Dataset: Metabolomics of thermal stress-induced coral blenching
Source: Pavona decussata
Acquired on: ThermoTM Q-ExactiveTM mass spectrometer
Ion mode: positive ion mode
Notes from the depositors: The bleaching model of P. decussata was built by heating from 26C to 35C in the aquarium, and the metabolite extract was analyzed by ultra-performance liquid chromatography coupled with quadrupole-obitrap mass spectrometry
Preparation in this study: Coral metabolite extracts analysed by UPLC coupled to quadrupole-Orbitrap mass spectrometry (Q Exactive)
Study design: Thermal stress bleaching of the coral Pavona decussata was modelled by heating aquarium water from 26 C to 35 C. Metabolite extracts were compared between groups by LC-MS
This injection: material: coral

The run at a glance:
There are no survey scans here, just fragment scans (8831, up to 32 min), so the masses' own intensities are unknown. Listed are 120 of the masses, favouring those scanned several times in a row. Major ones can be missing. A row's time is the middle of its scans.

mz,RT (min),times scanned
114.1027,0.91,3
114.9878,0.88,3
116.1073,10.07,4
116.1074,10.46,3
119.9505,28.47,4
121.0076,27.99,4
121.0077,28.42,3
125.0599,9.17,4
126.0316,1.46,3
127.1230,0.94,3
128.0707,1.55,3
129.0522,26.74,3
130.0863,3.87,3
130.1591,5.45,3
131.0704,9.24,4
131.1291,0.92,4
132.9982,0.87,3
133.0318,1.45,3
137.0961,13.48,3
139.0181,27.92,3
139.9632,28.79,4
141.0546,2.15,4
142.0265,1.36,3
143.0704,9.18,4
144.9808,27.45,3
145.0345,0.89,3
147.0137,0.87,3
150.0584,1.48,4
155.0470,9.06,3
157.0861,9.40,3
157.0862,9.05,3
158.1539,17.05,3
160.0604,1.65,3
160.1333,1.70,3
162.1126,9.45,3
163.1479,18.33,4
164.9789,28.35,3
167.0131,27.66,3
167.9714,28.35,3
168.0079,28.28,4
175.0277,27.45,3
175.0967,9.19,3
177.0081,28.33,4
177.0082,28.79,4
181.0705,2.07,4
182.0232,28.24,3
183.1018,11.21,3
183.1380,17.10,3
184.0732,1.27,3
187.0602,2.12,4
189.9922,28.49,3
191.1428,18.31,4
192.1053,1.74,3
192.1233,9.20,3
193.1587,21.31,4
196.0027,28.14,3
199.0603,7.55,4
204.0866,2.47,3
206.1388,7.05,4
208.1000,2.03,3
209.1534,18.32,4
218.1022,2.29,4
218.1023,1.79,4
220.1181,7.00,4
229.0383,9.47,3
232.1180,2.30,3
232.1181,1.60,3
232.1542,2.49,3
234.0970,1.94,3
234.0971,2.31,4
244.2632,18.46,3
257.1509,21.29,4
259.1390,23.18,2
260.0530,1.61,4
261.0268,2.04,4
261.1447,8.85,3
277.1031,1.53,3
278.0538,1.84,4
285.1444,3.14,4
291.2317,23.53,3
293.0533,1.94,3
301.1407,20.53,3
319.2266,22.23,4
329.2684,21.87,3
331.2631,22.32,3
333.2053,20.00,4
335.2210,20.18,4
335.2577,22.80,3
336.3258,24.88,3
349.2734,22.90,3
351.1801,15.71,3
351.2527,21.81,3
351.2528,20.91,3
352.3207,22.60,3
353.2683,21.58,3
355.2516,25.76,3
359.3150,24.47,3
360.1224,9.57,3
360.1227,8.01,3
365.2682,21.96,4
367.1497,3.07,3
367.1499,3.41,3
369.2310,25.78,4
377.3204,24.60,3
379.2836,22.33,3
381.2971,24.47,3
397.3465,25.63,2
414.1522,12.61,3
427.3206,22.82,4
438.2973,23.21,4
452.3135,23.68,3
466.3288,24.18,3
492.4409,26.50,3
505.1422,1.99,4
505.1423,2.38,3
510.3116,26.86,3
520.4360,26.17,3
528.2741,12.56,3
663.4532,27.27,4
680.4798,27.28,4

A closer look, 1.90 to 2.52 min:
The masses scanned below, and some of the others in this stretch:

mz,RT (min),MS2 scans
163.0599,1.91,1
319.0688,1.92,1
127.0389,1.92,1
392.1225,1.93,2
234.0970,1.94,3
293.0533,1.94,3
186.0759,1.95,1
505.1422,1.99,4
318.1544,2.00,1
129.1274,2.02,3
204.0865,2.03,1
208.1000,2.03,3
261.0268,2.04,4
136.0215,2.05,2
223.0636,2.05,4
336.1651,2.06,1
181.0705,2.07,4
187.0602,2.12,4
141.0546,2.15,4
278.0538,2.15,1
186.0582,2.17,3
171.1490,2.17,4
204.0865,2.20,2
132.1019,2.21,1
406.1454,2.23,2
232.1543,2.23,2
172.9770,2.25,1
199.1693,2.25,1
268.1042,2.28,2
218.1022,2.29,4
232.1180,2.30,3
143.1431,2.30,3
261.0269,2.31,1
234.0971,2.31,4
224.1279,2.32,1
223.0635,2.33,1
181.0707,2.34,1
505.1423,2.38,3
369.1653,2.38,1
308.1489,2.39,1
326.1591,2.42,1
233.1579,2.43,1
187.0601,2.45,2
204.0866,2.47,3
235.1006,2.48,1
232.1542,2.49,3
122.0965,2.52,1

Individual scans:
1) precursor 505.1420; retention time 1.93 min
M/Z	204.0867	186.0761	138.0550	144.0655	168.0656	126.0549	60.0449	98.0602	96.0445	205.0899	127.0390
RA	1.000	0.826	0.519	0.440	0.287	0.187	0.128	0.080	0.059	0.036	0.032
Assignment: The ion is C16H30N2O14P+. Likely class: Organooxygen compounds.
Peak formulas, by exact mass:
204.0867 C8H14NO5+
186.0761 C8H12NO4+
168.0656 C8H10NO3+
144.0655 C6H10NO3+
138.0550 C7H8NO2+
126.0549 C6H8NO2+
98.0602 C5H8NO+
96.0445 C5H6NO+
60.0449 C2H6NO+

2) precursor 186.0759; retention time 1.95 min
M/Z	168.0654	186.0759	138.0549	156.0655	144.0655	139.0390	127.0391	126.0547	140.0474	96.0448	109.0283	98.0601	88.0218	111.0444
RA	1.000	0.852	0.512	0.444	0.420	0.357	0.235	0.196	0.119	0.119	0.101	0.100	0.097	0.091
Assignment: The ion is C8H12NO4+.
Peak formulas, by exact mass:
186.0759 precursor
168.0654 C8H10NO3+ (loss of H2O)
156.0655 C7H10NO3+ (loss of CH2O)
144.0655 C6H10NO3+ (loss of C2H2O)
140.0474 C7H8O3+•
139.0390 C7H7O3+ (loss of CH5NO)
138.0549 C7H8NO2+ (loss of CH4O2)
127.0391 C6H7O3+ (loss of C2H5NO)
126.0547 C6H8NO2+ (loss of C2H4O2)
111.0444 C6H7O2+ (loss of C2H5NO2)
109.0283 C6H5O2+ (loss of C2H7NO2)
98.0601 C5H8NO+ (loss of C3H4O3)
96.0448 C5H6NO+ (loss of C3H6O3)

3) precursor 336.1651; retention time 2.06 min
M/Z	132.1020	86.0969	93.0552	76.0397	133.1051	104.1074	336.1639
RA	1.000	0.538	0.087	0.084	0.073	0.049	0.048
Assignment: Tentative composition C14H26NO8+. Another ion of the same compound would help confirm this.
Peak formulas, by exact mass:
336.1639 precursor
132.1020 C6H14NO2+
104.1074 C5H14NO+
93.0552 C3H9O3+
86.0969 C5H12N+
76.0397 C2H6NO2+

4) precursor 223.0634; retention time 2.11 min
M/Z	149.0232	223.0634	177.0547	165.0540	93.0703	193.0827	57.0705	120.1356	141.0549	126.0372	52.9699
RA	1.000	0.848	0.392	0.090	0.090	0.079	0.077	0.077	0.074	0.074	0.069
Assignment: Likely calcium adduct ion: CaC10H15O3+.

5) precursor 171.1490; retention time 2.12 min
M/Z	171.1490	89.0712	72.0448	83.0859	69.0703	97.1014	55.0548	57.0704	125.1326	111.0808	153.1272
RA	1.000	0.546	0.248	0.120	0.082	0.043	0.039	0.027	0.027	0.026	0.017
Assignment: [M+H]+ of C9H18N2O; best candidate, uncertain: 3-Cyclohexyl-1,1-dimethylurea, CN(C)C(=O)NC1CCCCC1.
Peak formulas, by exact mass:
171.1490 precursor
111.0808 C7H11O+ (loss of C2H8N2)
97.1014 C7H13+ (loss of C2H6N2O)
89.0712 C3H9N2O+ (loss of C6H10)
83.0859 C6H11+ (loss of C3H8N2O)
72.0448 C3H6NO+ (loss of C6H13N)
69.0703 C5H9+
57.0704 C4H9+
55.0548 C4H7+
Ranked candidates for C9H18N2O [M+H]+:
3-Cyclohexyl-1,1-dimethylurea, CN(C)C(=O)NC1CCCCC1 (0.62)
something else (0.38)

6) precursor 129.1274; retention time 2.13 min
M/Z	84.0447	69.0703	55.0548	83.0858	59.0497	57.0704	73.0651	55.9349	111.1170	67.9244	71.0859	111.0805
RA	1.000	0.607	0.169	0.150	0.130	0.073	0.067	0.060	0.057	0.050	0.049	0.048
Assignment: Likely formula C8H16O ([M+H]+, ion C8H17O+).
Peak formulas, by exact mass:
111.1170 C8H15+ (loss of H2O)
83.0858 C6H11+ (loss of C2H6O)
73.0651 C4H9O+ (loss of C4H8)
71.0859 C5H11+ (loss of C3H6O)
69.0703 C5H9+ (loss of C3H8O)
59.0497 C3H7O+ (loss of C5H10)
57.0704 C4H9+ (loss of C4H8O)
55.0548 C4H7+ (loss of C4H10O)
Ranked candidates for C8H16O [M+H]+:
1-Octen-3-ol, C=CC(O)CCCCC (0.10)
2,5-dimethylhexanal, CC(C)CCC(C)C=O (0.03)
something else (0.87)

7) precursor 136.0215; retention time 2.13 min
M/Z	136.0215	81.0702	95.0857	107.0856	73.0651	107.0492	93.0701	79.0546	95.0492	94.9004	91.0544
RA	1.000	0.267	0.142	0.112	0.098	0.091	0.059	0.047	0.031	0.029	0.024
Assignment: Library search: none. No confident formula.

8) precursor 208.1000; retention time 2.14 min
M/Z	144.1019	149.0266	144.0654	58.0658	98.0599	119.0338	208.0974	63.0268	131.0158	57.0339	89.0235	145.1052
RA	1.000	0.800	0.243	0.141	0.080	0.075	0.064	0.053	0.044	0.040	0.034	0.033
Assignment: Tentative composition C8H18NO3S+.
Peak formulas, by exact mass:
149.0266 C5H9O3S+ (loss of C3H9N)
144.1019 C7H14NO2+ (loss of CH4OS)
144.0654 C6H10NO3+
131.0158 C5H7O2S+
98.0599 C5H8NO+
63.0268 C2H7S+
58.0658 C3H8N+
Ranked candidates for C8H18NO3S [M]+:
CS(=O)CCC(C(=O)O)[N+](C)(C)C (in silico) (0.06)
CSOC(CC(=O)O)C[N+](C)(C)C (in silico) (0.04)
something else (0.90)

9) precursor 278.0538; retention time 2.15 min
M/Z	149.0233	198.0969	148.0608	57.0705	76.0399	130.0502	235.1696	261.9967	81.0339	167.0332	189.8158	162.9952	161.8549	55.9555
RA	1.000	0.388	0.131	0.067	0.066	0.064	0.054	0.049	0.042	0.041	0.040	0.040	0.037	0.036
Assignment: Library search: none. No confident formula. Precursor loses SO3 to 198.0969. Small ions: 148.0608 C5H10NO4+, 130.0502 C5H8NO3+, 76.0399 C2H6NO2+, 57.0705 C4H9+.

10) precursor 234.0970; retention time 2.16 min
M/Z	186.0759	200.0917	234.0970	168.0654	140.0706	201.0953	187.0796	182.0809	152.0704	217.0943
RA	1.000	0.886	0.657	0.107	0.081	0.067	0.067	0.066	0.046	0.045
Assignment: Likely formula C9H15NO6 ([M+H]+, ion C9H16NO6+).
Peak formulas, by exact mass:
234.0970 precursor
186.0759 C8H12NO4+ (loss of CH4O2)
168.0654 C8H10NO3+
152.0704 C8H10NO2+
140.0706 C7H10NO2+ (loss of C2H6O4)

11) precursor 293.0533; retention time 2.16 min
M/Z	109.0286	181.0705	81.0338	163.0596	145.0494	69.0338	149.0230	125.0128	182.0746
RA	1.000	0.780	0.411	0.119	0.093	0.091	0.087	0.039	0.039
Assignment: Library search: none. Ranked ion formulas (unconfirmed): C10H14ClN2O6+ 0.12. Small ions: 109.0286 C6H5O2+, 81.0338 C5H5O+, 69.0338 C4H5O+.

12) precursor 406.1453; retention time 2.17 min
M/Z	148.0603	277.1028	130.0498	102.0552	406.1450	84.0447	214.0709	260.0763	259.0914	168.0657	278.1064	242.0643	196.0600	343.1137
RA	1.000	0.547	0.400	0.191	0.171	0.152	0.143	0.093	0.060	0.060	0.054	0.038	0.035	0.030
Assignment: The ion is C15H24N3O10+. Likely class: Carboxylic acids and derivatives.
Peak formulas, by exact mass:
406.1450 precursor
277.1028 C10H17N2O7+
260.0763 C10H14NO7+
214.0709 C9H12NO5+
168.0657 C8H10NO3+
148.0603 C5H10NO4+
130.0498 C5H8NO3+
102.0552 C4H8NO2+
84.0447 C4H6NO+

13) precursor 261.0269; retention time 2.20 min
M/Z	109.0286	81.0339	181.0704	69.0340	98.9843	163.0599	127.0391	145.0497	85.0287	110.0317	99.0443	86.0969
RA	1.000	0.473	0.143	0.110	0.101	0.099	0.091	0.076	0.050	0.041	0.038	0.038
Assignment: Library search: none. Ranked ion formulas (unconfirmed): C9H10ClN2O5+ 0.40; C6H13O9S+ 0.27. Precursor loses SO3 to 181.0704. Small ions: 127.0391 C6H7O3+, 109.0286 C6H5O2+, 85.0287 C4H5O2+, 81.0339 C5H5O+, 69.0340 C4H5O+.

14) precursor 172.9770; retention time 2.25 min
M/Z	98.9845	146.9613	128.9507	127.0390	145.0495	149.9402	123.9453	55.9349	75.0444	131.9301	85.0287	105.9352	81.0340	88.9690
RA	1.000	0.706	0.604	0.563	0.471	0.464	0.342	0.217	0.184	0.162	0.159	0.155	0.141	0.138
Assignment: Reads as inorganic or metal-containing ion.

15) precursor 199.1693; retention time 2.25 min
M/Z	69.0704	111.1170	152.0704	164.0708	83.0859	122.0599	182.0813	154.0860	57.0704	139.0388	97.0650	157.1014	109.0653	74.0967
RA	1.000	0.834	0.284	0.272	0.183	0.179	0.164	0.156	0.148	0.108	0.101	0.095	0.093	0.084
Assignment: The ion is C12H23O2+.
Peak formulas, by exact mass:
111.1170 C8H15+ (loss of C4H8O2)
109.0653 C7H9O+
97.0650 C6H9O+
83.0859 C6H11+
69.0704 C5H9+
57.0704 C4H9+

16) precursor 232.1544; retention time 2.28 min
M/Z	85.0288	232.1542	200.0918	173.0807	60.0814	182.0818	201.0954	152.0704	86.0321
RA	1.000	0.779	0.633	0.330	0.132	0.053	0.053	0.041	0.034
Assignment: acylcarnitine; CAR 4:0; C11H21NO4; [M+H]+.
Peak formulas, by exact mass:
232.1542 precursor
173.0807 C8H13O4+ (loss of C3H9N)
152.0704 C8H10NO2+
85.0288 C4H5O2+
60.0814 C3H10N+

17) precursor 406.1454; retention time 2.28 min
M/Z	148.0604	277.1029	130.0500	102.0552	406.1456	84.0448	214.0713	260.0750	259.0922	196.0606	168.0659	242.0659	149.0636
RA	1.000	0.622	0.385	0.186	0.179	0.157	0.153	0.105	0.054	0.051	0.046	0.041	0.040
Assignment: [M+H]+ of C15H23N3O10; best candidate, uncertain: H-gamma-Glu-gamma-Glu-Glu-OH, NC(CCC(=O)NC(CCC(=O)NC(CCC(=O)O)C(=O)O)C(=O)O)C(=O)O. Likely class: Carboxylic acids and derivatives.
Peak formulas, by exact mass:
406.1456 precursor
277.1029 C10H17N2O7+
259.0922 C10H15N2O6+
242.0659 C10H12NO6+
214.0713 C9H12NO5+
196.0606 C9H10NO4+
168.0659 C8H10NO3+
148.0604 C5H10NO4+
130.0500 C5H8NO3+
102.0552 C4H8NO2+
84.0448 C4H6NO+
Ranked candidates for C15H23N3O10 [M+H]+:
H-gamma-Glu-gamma-Glu-Glu-OH, NC(CCC(=O)NC(CCC(=O)NC(CCC(=O)O)C(=O)O)C(=O)O)C(=O)O (0.56)
H-Glu-Glu-Glu-OH, NC(CCC(=O)O)C(=O)NC(CCC(=O)O)C(=O)NC(CCC(=O)O)C(=O)O (0.06)
NC(CCC(=O)NC(CCC(=O)O)C(=O)NC(CCC(=O)O)C(=O)O)C(=O)O (0.05)
NC(CCC(=O)O)C(=O)NC(CCC(=O)NC(CCC(=O)O)C(=O)O)C(=O)O (0.03)
something else (0.30)

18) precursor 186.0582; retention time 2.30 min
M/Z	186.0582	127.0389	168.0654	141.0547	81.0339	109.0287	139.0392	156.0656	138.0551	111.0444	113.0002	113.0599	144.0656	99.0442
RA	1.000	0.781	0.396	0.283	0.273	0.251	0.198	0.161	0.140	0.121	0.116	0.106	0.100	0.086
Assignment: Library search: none. No confident formula. Precursor loses CH4S to 138.0551. Small ions: 138.0551 C7H8NO2+, 113.0599 C6H9O2+, 111.0444 C6H7O2+, 109.0287 C6H5O2+, 99.0442 C5H7O2+, 81.0339 C5H5O+.

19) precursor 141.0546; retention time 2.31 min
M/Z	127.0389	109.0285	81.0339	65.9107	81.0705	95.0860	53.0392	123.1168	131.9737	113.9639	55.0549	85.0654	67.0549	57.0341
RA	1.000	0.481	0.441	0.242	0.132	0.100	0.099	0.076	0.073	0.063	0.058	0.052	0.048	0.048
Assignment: The ion is C7H9O3+.
Peak formulas, by exact mass:
127.0389 C6H7O3+ (loss of CH2)
109.0285 C6H5O2+ (loss of CH4O)
85.0654 C5H9O+ (loss of C2O2)
81.0339 C5H5O+ (loss of C2H4O2)
67.0549 C5H7+ (loss of C2H2O3)
57.0341 C3H5O+ (loss of C4H4O2)
55.0549 C4H7+ (loss of C3H2O3)
53.0392 C4H5+ (loss of C3H4O3)
Ranked candidates for C7H8O3 [M+H]+:
COCc1ccc(C=O)o1 (0.03)
methyl 2-oxabicyclo[3.1.0]hex-3-ene-4-carboxylate, COC(=O)C1=COC2CC12 (0.03)
methyl 2-methyl-3-oxocyclobutene-1-carboxylate, COC(=O)C1=C(C)C(=O)C1 (0.03)
methyl 5-oxocyclopentene-1-carboxylate, COC(=O)C1=CCCC1=O (0.03)
something else (0.88)

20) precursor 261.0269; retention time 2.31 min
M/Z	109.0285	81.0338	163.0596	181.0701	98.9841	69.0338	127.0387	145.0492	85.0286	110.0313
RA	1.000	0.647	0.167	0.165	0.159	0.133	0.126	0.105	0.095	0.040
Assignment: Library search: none. Ranked ion formulas (unconfirmed): C8H10N2O6P+ 0.27; C9H10ClN2O5+ 0.10. Precursor loses SO3 to 181.0701. Small ions: 109.0285 C6H5O2+, 85.0286 C4H5O2+, 81.0338 C5H5O+, 69.0338 C4H5O+.

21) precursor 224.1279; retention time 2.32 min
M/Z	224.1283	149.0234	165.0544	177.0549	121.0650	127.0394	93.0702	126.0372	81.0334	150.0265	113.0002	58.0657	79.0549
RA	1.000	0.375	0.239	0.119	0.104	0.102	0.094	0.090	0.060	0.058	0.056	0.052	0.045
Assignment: Tentative composition C12H18NO3+. The call may need more than this one scan.

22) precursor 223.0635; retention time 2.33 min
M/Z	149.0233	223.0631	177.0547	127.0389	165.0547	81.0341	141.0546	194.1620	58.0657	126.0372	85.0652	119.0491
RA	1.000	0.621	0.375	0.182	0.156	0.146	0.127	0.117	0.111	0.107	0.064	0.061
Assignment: Likely calcium adduct ion: CaC10H15O3+. A better scan would help confirm this.

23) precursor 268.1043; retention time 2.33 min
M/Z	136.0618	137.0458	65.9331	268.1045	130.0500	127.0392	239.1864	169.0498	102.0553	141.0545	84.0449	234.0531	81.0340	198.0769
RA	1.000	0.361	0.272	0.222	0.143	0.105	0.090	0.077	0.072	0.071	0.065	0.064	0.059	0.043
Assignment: [M+H]+ of C10H13N5O4; a weak lead is Adenosine, Nc1ncnc2c1ncn2C1OC(CO)C(O)C1O or something close to it.
Peak formulas, by exact mass:
268.1045 precursor
141.0545 C7H9O3+
137.0458 C5H5N4O+
136.0618 C5H6N5+
130.0500 C5H8NO3+
127.0392 C6H7O3+
102.0553 C4H8NO2+
84.0449 C4H6NO+
81.0340 C5H5O+
Ranked candidates for C10H13N5O4 [M+H]+:
Adenosine, Nc1ncnc2c1ncn2C1OC(CO)C(O)C1O (0.23)
2-(hydroxymethyl)-5-(2-imino-1H-purin-9-yl)oxolane-3,4-diol, N=c1nc2c(c[nH]1)ncn2C1OC(CO)C(O)C1O (0.08)
2-(6-aminopurin-9-yl)-5-methoxyoxolane-3,4-diol, COC1OC(n2cnc3c(N)ncnc32)C(O)C1O (0.05)
2-(6-aminopurin-9-yl)oxane-3,4,5-triol, Nc1ncnc2c1ncn2C1OCC(O)C(O)C1O (0.03)
something else (0.61)

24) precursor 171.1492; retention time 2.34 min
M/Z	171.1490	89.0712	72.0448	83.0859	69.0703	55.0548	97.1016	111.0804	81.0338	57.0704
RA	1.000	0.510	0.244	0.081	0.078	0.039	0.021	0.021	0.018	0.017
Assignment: [M+H]+ of C9H18N2O; best candidate, uncertain: 3-Cyclohexyl-1,1-dimethylurea, CN(C)C(=O)NC1CCCCC1.
Peak formulas, by exact mass:
171.1490 precursor
111.0804 C7H11O+ (loss of C2H8N2)
97.1016 C7H13+ (loss of C2H6N2O)
89.0712 C3H9N2O+ (loss of C6H10)
83.0859 C6H11+ (loss of C3H8N2O)
72.0448 C3H6NO+ (loss of C6H13N)
69.0703 C5H9+
55.0548 C4H7+
Ranked candidates for C9H18N2O [M+H]+:
3-Cyclohexyl-1,1-dimethylurea, CN(C)C(=O)NC1CCCCC1 (0.61)
something else (0.39)

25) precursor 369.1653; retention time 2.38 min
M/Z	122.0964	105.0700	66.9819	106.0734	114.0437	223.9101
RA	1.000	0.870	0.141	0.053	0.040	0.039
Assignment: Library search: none. Ranked ion formulas (unconfirmed): C17H25N2O7+ 0.54. If C17H25N2O7+: fragment formulas: 122.0964 C8H12N+, 105.0700 C8H9+.

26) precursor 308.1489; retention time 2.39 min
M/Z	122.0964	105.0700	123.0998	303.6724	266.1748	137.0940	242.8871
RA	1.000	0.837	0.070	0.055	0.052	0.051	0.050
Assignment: Likely formula C16H21NO5 ([M+H]+, ion C16H22NO5+).
Peak formulas, by exact mass:
122.0964 C8H12N+
105.0700 C8H9+

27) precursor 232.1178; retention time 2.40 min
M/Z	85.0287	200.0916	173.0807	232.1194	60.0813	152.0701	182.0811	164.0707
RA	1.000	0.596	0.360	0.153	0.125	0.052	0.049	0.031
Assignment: The ion is C10H18NO5+.
Peak formulas, by exact mass:
232.1194 precursor
200.0916 C9H14NO4+ (loss of CH4O)
182.0811 C9H12NO3+
173.0807 C8H13O4+ (loss of C2H5NO)
152.0701 C8H10NO2+
85.0287 C4H5O2+
60.0813 C3H10N+

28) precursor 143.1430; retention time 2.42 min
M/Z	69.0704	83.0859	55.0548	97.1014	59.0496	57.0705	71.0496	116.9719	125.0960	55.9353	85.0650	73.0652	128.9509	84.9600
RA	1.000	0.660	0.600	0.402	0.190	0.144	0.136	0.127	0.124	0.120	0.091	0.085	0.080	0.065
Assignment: Likely formula C9H18O ([M+H]+, ion C9H19O+).
Peak formulas, by exact mass:
97.1014 C7H13+ (loss of C2H6O)
85.0650 C5H9O+ (loss of C4H10)
83.0859 C6H11+ (loss of C3H8O)
73.0652 C4H9O+ (loss of C5H10)
71.0496 C4H7O+ (loss of C5H12)
69.0704 C5H9+ (loss of C4H10O)
59.0496 C3H7O+ (loss of C6H12)
57.0705 C4H9+ (loss of C5H10O)
55.0548 C4H7+ (loss of C5H12O)

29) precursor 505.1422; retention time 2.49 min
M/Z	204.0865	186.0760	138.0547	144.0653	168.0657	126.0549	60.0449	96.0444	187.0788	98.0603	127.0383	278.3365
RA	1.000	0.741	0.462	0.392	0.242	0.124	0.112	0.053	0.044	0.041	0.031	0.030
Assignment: This mass peaks at the same time as that of scan 10, and the two masses fit one molecule, C9H15NO6, as [M+H]+ there and [2M+K]+ here. Going by this scan only: Likely formula C16H29N2O14P ([M+H]+, ion C16H30N2O14P+). Likely class: Organooxygen compounds.
Peak formulas, by exact mass:
204.0865 C8H14NO5+
186.0760 C8H12NO4+
168.0657 C8H10NO3+
144.0653 C6H10NO3+
138.0547 C7H8NO2+
126.0549 C6H8NO2+
98.0603 C5H8NO+
96.0444 C5H6NO+
60.0449 C2H6NO+
Ranked candidates for C16H29N2O14P [M+H]+:
CC(=O)NC1C(OP(=O)(O)OC2OC(CO)C(O)C(O)C2NC(C)=O)OC(CO)C(O)C1O (0.22)
something else (0.78)

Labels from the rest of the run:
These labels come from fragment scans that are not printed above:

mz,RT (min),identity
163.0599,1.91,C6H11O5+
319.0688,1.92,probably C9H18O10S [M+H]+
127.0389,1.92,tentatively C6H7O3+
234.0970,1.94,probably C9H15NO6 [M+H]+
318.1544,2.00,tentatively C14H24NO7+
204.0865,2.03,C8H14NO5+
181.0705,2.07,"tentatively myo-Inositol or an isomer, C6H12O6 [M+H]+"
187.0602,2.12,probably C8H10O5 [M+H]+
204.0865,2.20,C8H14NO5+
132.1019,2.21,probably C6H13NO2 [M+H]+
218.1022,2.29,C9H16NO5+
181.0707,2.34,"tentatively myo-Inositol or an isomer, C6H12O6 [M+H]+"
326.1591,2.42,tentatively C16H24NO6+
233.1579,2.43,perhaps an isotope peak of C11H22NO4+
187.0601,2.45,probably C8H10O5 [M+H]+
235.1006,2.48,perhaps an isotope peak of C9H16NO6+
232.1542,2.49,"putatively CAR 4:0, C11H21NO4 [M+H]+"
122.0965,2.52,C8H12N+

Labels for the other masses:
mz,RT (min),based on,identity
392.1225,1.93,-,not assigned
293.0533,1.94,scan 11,not assigned
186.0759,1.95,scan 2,C8H12NO4+
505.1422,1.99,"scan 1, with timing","C16H30N2O14P+, though it may just be [2M+K]+ of the molecule that gives 234.0970 (C9H15NO6)"
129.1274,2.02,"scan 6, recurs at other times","probably C8H16O [M+H]+ (perhaps background, or a peak's tail)"
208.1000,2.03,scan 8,tentatively C8H18NO3S+
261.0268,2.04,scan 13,not assigned
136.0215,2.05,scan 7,not assigned
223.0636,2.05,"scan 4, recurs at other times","probably a calcium adduct ion (perhaps background, or a peak's tail)"
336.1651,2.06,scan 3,tentatively C14H26NO8+
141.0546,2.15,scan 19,C7H9O3+
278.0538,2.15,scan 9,not assigned
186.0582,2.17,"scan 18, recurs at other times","not assigned (perhaps background, or a peak's tail)"
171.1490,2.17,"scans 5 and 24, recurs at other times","tentatively 3-Cyclohexyl-1,1-dimethylurea, C9H18N2O [M+H]+ (perhaps background, or a peak's tail)"
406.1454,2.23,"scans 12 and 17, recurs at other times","tentatively H-gamma-Glu-gamma-Glu-Glu-OH, C15H23N3O10 [M+H]+ (perhaps background, or a peak's tail)"
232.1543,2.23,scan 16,"CAR 4:0, C11H21NO4 [M+H]+"
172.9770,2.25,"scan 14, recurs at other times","probably an inorganic or metal-containing ion (perhaps background, or a peak's tail)"
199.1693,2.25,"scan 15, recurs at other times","C12H23O2+ (perhaps background, or a peak's tail)"
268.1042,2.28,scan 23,"tentatively Adenosine or an isomer, C10H13N5O4 [M+H]+"
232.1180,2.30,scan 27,C10H18NO5+
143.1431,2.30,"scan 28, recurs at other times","probably C9H18O [M+H]+ (perhaps background, or a peak's tail)"
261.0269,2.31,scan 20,not assigned
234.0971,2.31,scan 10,probably C9H15NO6 [M+H]+
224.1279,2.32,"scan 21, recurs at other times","tentatively C12H18NO3+ (perhaps background, or a peak's tail)"
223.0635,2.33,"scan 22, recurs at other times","probably a calcium adduct ion (perhaps background, or a peak's tail)"
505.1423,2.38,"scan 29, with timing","probably C16H29N2O14P [M+H]+, though it may just be [2M+K]+ of the molecule that gives 234.0971 (C9H15NO6)"
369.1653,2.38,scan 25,not assigned
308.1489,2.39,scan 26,probably C16H21NO5 [M+H]+
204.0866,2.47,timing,probably [M+NH4]+ of the molecule that gives 187.0601 (C8H10O5)

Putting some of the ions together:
- At 2.45 min, 2 masses probably come from one molecule, C8H10O5: 187.0601 [M+H]+ and 204.0866 [M+NH4]+.